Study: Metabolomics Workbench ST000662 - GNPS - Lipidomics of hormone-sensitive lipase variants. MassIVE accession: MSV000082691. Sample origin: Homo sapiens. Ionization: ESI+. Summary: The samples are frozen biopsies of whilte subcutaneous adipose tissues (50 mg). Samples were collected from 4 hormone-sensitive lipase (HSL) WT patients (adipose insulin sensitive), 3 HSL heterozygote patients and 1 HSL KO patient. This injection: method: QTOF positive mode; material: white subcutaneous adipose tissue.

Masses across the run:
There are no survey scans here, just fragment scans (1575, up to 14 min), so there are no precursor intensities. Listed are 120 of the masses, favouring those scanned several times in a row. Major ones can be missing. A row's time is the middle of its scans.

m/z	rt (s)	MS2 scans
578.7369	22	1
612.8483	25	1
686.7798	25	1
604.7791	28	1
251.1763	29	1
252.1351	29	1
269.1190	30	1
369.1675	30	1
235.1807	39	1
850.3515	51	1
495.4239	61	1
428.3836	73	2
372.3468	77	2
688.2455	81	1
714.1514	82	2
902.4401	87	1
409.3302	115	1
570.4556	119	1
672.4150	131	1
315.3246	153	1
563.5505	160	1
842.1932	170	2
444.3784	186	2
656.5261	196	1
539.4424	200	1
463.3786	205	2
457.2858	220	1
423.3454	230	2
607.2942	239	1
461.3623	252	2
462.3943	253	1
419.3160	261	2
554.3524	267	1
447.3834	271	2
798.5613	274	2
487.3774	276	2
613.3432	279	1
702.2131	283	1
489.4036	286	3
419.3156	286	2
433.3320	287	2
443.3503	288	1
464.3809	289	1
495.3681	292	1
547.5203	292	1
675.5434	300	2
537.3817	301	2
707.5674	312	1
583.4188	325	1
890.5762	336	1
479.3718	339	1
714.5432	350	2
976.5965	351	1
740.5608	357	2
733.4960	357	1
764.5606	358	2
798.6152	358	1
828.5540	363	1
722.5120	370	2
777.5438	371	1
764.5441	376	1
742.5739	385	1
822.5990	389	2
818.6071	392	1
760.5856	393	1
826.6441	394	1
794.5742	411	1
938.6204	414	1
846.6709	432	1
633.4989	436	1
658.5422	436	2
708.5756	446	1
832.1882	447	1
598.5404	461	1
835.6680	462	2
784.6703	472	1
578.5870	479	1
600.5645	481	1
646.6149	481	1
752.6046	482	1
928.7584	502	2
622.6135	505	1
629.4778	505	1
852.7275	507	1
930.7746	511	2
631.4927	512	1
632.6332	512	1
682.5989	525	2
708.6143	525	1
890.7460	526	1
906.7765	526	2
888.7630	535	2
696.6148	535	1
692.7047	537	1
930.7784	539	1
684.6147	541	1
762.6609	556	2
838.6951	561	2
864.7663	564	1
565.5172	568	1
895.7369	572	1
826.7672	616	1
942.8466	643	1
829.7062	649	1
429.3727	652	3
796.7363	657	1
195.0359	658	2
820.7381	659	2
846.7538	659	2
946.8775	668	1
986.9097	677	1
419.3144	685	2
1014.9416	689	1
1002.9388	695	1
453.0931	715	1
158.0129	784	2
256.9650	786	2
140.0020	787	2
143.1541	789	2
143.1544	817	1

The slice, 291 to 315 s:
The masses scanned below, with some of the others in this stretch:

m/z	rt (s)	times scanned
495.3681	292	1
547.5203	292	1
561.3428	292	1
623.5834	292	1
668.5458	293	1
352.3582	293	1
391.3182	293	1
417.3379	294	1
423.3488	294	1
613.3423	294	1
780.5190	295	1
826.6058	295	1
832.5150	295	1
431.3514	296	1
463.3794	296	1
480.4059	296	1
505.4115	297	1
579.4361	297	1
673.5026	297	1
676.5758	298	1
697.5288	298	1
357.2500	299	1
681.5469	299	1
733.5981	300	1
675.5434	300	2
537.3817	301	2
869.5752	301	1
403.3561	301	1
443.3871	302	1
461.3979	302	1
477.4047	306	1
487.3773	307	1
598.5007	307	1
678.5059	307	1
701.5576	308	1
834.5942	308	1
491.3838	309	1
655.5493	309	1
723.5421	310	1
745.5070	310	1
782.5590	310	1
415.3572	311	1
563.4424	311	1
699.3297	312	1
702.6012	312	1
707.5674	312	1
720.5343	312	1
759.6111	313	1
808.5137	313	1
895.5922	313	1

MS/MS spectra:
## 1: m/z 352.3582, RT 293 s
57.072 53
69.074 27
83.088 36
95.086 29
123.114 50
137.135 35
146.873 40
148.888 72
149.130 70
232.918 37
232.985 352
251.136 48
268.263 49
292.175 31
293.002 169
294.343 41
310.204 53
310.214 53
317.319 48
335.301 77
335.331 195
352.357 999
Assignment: Losses from the precursor: NH3 to 335.331. Fragments with one fitting formula: 95.086 C7H11+.

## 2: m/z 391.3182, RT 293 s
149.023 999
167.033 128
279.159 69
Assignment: Ion formula probably C25H43O3+. This scan alone may not settle the call.

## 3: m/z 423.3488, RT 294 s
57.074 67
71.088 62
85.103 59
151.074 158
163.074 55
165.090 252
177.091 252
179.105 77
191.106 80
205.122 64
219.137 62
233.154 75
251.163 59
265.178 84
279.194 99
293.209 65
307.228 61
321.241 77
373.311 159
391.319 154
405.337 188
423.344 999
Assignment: Ion formula probably C26H47O4+.
Peaks: 165.090 = C10H13O2+; 177.091 = C11H13O2+; 191.106 = C12H15O2+; 205.122 = C13H17O2+; 219.137 = C14H19O2+; 251.163 = C15H23O3+; 279.194 = C17H27O3+; 307.228 = C19H31O3+; 321.241 = C20H33O3+; 373.311 = C25H41O2+; 391.319 = C25H43O3+; 405.337 = C26H45O3+; 423.344 = precursor

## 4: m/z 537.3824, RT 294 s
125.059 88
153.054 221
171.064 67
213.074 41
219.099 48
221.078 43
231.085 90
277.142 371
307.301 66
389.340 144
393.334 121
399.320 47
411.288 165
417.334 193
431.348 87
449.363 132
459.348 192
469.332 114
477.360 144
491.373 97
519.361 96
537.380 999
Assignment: Losses from the precursor: C2H4O2 to 477.360.

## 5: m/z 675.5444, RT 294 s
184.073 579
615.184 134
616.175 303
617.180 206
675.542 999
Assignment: Level 3: SM 32:1;O2 | C37H75N2O6P | [M+H]+. Sum composition; the individual chains are not resolved.
Peaks: 184.073 = C5H15NO4P+; 675.542 = precursor

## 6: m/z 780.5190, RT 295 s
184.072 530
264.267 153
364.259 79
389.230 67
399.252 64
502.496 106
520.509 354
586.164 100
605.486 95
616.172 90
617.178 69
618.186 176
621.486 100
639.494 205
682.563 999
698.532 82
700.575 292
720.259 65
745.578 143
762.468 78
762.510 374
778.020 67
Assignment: Ion formula probably C43H75NO9P+.

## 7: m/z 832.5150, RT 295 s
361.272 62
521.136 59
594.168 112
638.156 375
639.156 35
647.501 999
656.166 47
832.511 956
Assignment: Fragments are those of a phosphatidylserine. Mass fits PS 40:8, C46H74NO10P, as [M+H]+. Only the total of carbons and double bonds is known.

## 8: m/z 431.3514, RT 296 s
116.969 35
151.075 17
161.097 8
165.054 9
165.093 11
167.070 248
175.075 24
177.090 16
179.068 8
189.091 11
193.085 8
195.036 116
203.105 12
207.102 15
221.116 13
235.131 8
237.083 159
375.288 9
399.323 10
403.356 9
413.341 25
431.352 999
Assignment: Ion formula probably C28H47O3+.

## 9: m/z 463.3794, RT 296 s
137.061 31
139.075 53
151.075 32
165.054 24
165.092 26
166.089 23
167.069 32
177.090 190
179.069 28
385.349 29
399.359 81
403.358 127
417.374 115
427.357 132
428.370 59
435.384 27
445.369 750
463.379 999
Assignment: The ion is C29H51O4+.
Peaks: 137.061 = C8H9O2+; 139.075 = C8H11O2+; 151.075 = C9H11O2+; 177.090 = C11H13O2+; 403.358 = C27H47O2+; 417.374 = C28H49O2+; 427.357 = C29H47O2+; 445.369 = C29H49O3+; 463.379 = precursor

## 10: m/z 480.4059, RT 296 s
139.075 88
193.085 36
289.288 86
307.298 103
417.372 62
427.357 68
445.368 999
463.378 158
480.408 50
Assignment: Ion formula probably C29H54NO4+.
Peaks: 139.075 = C8H11O2+; 289.288 = C21H37+; 307.298 = C21H39O+; 417.372 = C28H49O2+; 427.357 = C29H47O2+; 445.368 = C29H49O3+; 463.378 = C29H51O4+; 480.408 = precursor

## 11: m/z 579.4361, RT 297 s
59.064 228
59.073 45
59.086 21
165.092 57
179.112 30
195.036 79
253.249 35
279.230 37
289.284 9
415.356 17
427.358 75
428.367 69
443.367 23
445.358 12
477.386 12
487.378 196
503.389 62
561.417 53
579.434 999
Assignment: Fragments with one fitting formula: 165.092 C10H13O2+, 59.086 C4H11+.

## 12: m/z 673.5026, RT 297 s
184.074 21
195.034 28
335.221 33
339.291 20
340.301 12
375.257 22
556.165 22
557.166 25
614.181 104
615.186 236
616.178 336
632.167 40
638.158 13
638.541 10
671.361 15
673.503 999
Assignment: The ion is C39H70NaO7+. Another ion of the same compound would help confirm this.

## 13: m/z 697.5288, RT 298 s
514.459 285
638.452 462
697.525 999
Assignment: Appears at about the same time as scan 5, and together they fit one molecule, C37H75N2O6P, as [M+H]+ there and [M+Na]+ here. Lipid SM 32:1;O2 (C37H75N2O6P, [M+Na]+); chains and positions are not fixed.
Peaks: 638.452 = C34H66NNaO6P+; 697.525 = precursor

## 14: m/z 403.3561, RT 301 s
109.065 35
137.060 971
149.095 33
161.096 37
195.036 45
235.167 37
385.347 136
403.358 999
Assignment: Ion formula probably C27H47O2+. This scan alone may not settle the call.
Candidates for C27H46O2 [M+H]+, with the chance of each: delta-Tocopherol, Cc1cc(O)cc2c1OC(C)(CCCC(C)CCCC(C)CCCC(C)C)CC2: 0.24; 20S-Hydroxycholesterol, CC(C)CCCC(C)(O)C1CCC2C3CC=C4CC(O)CCC4(C)C3CCC21C: 0.05; Cc1c(O)ccc2c1CCC(C)(CCCC(C)CCCC(C)CCCC(C)C)O2: 0.04; Cc1cc2c(cc1O)CCC(C)(CCCC(C)CCCC(C)CCCC(C)C)O2: 0.03; none of these: 0.64
Peaks: 137.060 = C8H9O2+; 385.347 = C27H45O+; 403.358 = precursor

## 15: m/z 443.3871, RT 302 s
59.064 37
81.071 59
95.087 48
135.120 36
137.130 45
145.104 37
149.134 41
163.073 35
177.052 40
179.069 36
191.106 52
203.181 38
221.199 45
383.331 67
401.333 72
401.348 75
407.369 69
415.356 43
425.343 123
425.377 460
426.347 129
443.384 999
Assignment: Losses from the precursor: H2O to 425.377. Ranked ion formulas (unconfirmed): C30H51O2+, score 0.79; C25H51N2O4+, score 0.17. Assuming C30H51O2+: assigned ions: 425.377 C30H49O+, 415.356 C28H47O2+, 407.369 C30H47+, 383.331 C27H43O+, 203.181 C15H23+, 95.087 C7H11+, 81.071 C6H9+.

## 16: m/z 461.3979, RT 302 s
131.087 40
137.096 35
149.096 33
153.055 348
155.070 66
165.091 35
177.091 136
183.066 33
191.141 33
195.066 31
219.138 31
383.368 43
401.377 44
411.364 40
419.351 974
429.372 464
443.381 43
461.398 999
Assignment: Likely formula C30H52O3 ([M+H]+, ion C30H53O3+).
Candidates for C30H52O3 [M+H]+, with the chance of each: COC1Cc2c(C)c(O)c(C)c(C)c2OC1(C)CCCC(C)CCCC(C)CCCC(C)C: 0.08; COC(C)(CCCC(C)CCCC(C)CCCC(C)C)CCC1=C(C)C(=O)C(C)=C(C)C1=O: 0.07; COCc1c(C)c(C)c(O)c2c1OC(C)(CCCC(C)CCCC(C)CCCC(C)C)CC2: 0.06; COC12OC(C)(CCCC(C)CCCC(C)CCCC(C)C)CCC1=C(C)C(=O)C(C)=C2C: 0.06; COCc1c(C)c2c(c(C)c1O)CCC(C)(CCCC(C)CCCC(C)CCCC(C)C)O2: 0.04; none of these: 0.69
Peaks: 131.087 = C10H11+; 153.055 = C8H9O3+; 155.070 = C8H11O3+; 177.091 = C11H13O2+; 383.368 = C28H47+; 401.377 = C28H49O+; 411.364 = C29H47O+; 419.351 = C27H47O3+; 429.372 = C29H49O2+; 461.398 = precursor

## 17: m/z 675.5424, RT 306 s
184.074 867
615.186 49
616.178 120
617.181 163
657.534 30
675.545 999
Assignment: Lipid: SM 32:1;O2 (C37H75N2O6P, [M+H]+).
Peaks: 184.074 = C5H15NO4P+; 675.545 = precursor

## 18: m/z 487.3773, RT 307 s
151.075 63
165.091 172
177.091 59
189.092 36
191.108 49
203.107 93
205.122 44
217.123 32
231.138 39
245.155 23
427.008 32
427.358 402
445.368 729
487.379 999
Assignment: The ion is C31H51O4+.
Peaks: 151.075 = C9H11O2+; 165.091 = C10H13O2+; 177.091 = C11H13O2+; 189.092 = C12H13O2+; 203.107 = C13H15O2+; 205.122 = C13H17O2+; 217.123 = C14H17O2+; 231.138 = C15H19O2+; 427.358 = C29H47O2+; 445.368 = C29H49O3+; 487.379 = precursor

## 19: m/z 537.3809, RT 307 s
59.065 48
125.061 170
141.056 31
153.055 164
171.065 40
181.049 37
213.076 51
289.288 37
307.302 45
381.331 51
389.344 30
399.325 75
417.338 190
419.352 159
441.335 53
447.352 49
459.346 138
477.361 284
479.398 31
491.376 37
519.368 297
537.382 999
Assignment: Losses from the precursor: CH2O2 to 491.376, C2H4O2 to 477.361. Fragments with one fitting formula: 153.055 C8H9O3+.

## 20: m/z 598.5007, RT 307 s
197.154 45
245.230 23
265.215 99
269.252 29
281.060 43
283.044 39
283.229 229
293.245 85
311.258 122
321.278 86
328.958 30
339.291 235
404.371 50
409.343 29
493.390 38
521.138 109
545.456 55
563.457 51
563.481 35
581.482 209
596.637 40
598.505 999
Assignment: Ranked ion formulas (unconfirmed): C35H68NO6+, score 0.14.

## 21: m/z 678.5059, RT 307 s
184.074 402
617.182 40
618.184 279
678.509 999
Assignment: Level 3: PC 28:0 | C36H72NO8P | [M+H]+.
Peaks: 184.074 = C5H15NO4P+; 678.509 = precursor

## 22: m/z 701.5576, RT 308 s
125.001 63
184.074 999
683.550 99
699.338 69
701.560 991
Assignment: sphingomyelin; SM 34:2;O2; C39H77N2O6P; [M+H]+. Sum composition; the individual chains are not resolved.
Peaks: 125.001 = C2H6O4P+; 184.074 = C5H15NO4P+; 683.550 = C39H76N2O5P+; 701.560 = precursor

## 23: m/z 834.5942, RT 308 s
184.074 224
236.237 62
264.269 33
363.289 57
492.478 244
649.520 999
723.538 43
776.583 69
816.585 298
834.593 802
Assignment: The ion is C44H84NO13+.

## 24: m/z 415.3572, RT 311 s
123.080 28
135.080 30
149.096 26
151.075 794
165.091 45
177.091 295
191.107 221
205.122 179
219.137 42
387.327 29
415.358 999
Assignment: The ion is C28H47O2+.
Candidates for C28H46O2 [M+H]+, with the chance of each: CC(C)=CCCC(C)CCCC(C)CCCC1(C)CCc2cc(O)c(C)c(C)c2O1: 0.08; CC(C)=CCCC(C)CCCC(C)CCCC1(C)CCc2c(C)c(O)cc(C)c2O1: 0.07; none of these: 0.85
Peaks: 151.075 = C9H11O2+; 165.091 = C10H13O2+; 177.091 = C11H13O2+; 191.107 = C12H15O2+; 205.122 = C13H17O2+; 219.137 = C14H19O2+; 415.358 = precursor

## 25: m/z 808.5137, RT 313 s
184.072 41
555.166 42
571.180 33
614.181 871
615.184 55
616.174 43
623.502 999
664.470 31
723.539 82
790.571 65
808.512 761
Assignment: Lipid: PS 38:6 (C44H74NO10P, [M+H]+).

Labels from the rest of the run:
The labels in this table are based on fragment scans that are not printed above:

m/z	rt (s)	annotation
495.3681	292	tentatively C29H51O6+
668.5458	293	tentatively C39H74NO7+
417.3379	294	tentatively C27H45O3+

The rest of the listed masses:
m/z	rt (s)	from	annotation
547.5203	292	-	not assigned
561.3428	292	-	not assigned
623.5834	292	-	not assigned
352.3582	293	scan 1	not assigned
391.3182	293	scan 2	tentatively C25H43O3+
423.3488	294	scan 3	tentatively C26H47O4+
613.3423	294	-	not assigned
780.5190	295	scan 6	tentatively C43H75NO9P+
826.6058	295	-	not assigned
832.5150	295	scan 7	PS 40:8, C46H74NO10P [M+H]+
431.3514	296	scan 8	tentatively C28H47O3+
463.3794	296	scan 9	C29H51O4+
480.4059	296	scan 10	tentatively C29H54NO4+
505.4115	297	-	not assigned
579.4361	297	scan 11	not assigned
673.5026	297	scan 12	probably C39H70NaO7+
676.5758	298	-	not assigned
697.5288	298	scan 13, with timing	probably [M+Na]+ of the molecule that gives 675.5434 (SM 32:1;O2)
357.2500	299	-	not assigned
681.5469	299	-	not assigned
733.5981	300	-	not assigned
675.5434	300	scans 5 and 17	SM 32:1;O2, C37H75N2O6P [M+H]+
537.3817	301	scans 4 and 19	not assigned
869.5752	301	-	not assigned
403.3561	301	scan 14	tentatively C27H47O2+
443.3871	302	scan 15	not assigned
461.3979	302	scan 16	probably C30H52O3 [M+H]+
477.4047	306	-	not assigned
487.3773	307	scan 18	C31H51O4+
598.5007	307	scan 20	not assigned
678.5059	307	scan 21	PC 28:0, C36H72NO8P [M+H]+
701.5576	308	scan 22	SM 34:2;O2, C39H77N2O6P [M+H]+
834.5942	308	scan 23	probably C44H84NO13+
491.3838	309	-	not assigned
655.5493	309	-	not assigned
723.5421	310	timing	probably [M+Na]+ of the molecule that gives 701.5576 (SM 34:2;O2)
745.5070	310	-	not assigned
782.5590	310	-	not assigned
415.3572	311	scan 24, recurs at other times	C28H47O2+ (perhaps background, or a peak's tail)
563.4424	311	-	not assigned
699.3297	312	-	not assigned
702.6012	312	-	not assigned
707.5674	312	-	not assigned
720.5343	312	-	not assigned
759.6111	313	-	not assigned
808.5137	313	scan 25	PS 38:6, C44H74NO10P [M+H]+
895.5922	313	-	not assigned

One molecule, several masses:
- At 300 s, 2 masses probably come from one molecule, SM 32:1;O2 (C37H75N2O6P): 675.5434 [M+H]+ and 697.5288 [M+Na]+.
- At 308 s, 2 masses probably come from one molecule, SM 34:2;O2 (C39H77N2O6P): 701.5576 [M+H]+ and 723.5421 [M+Na]+.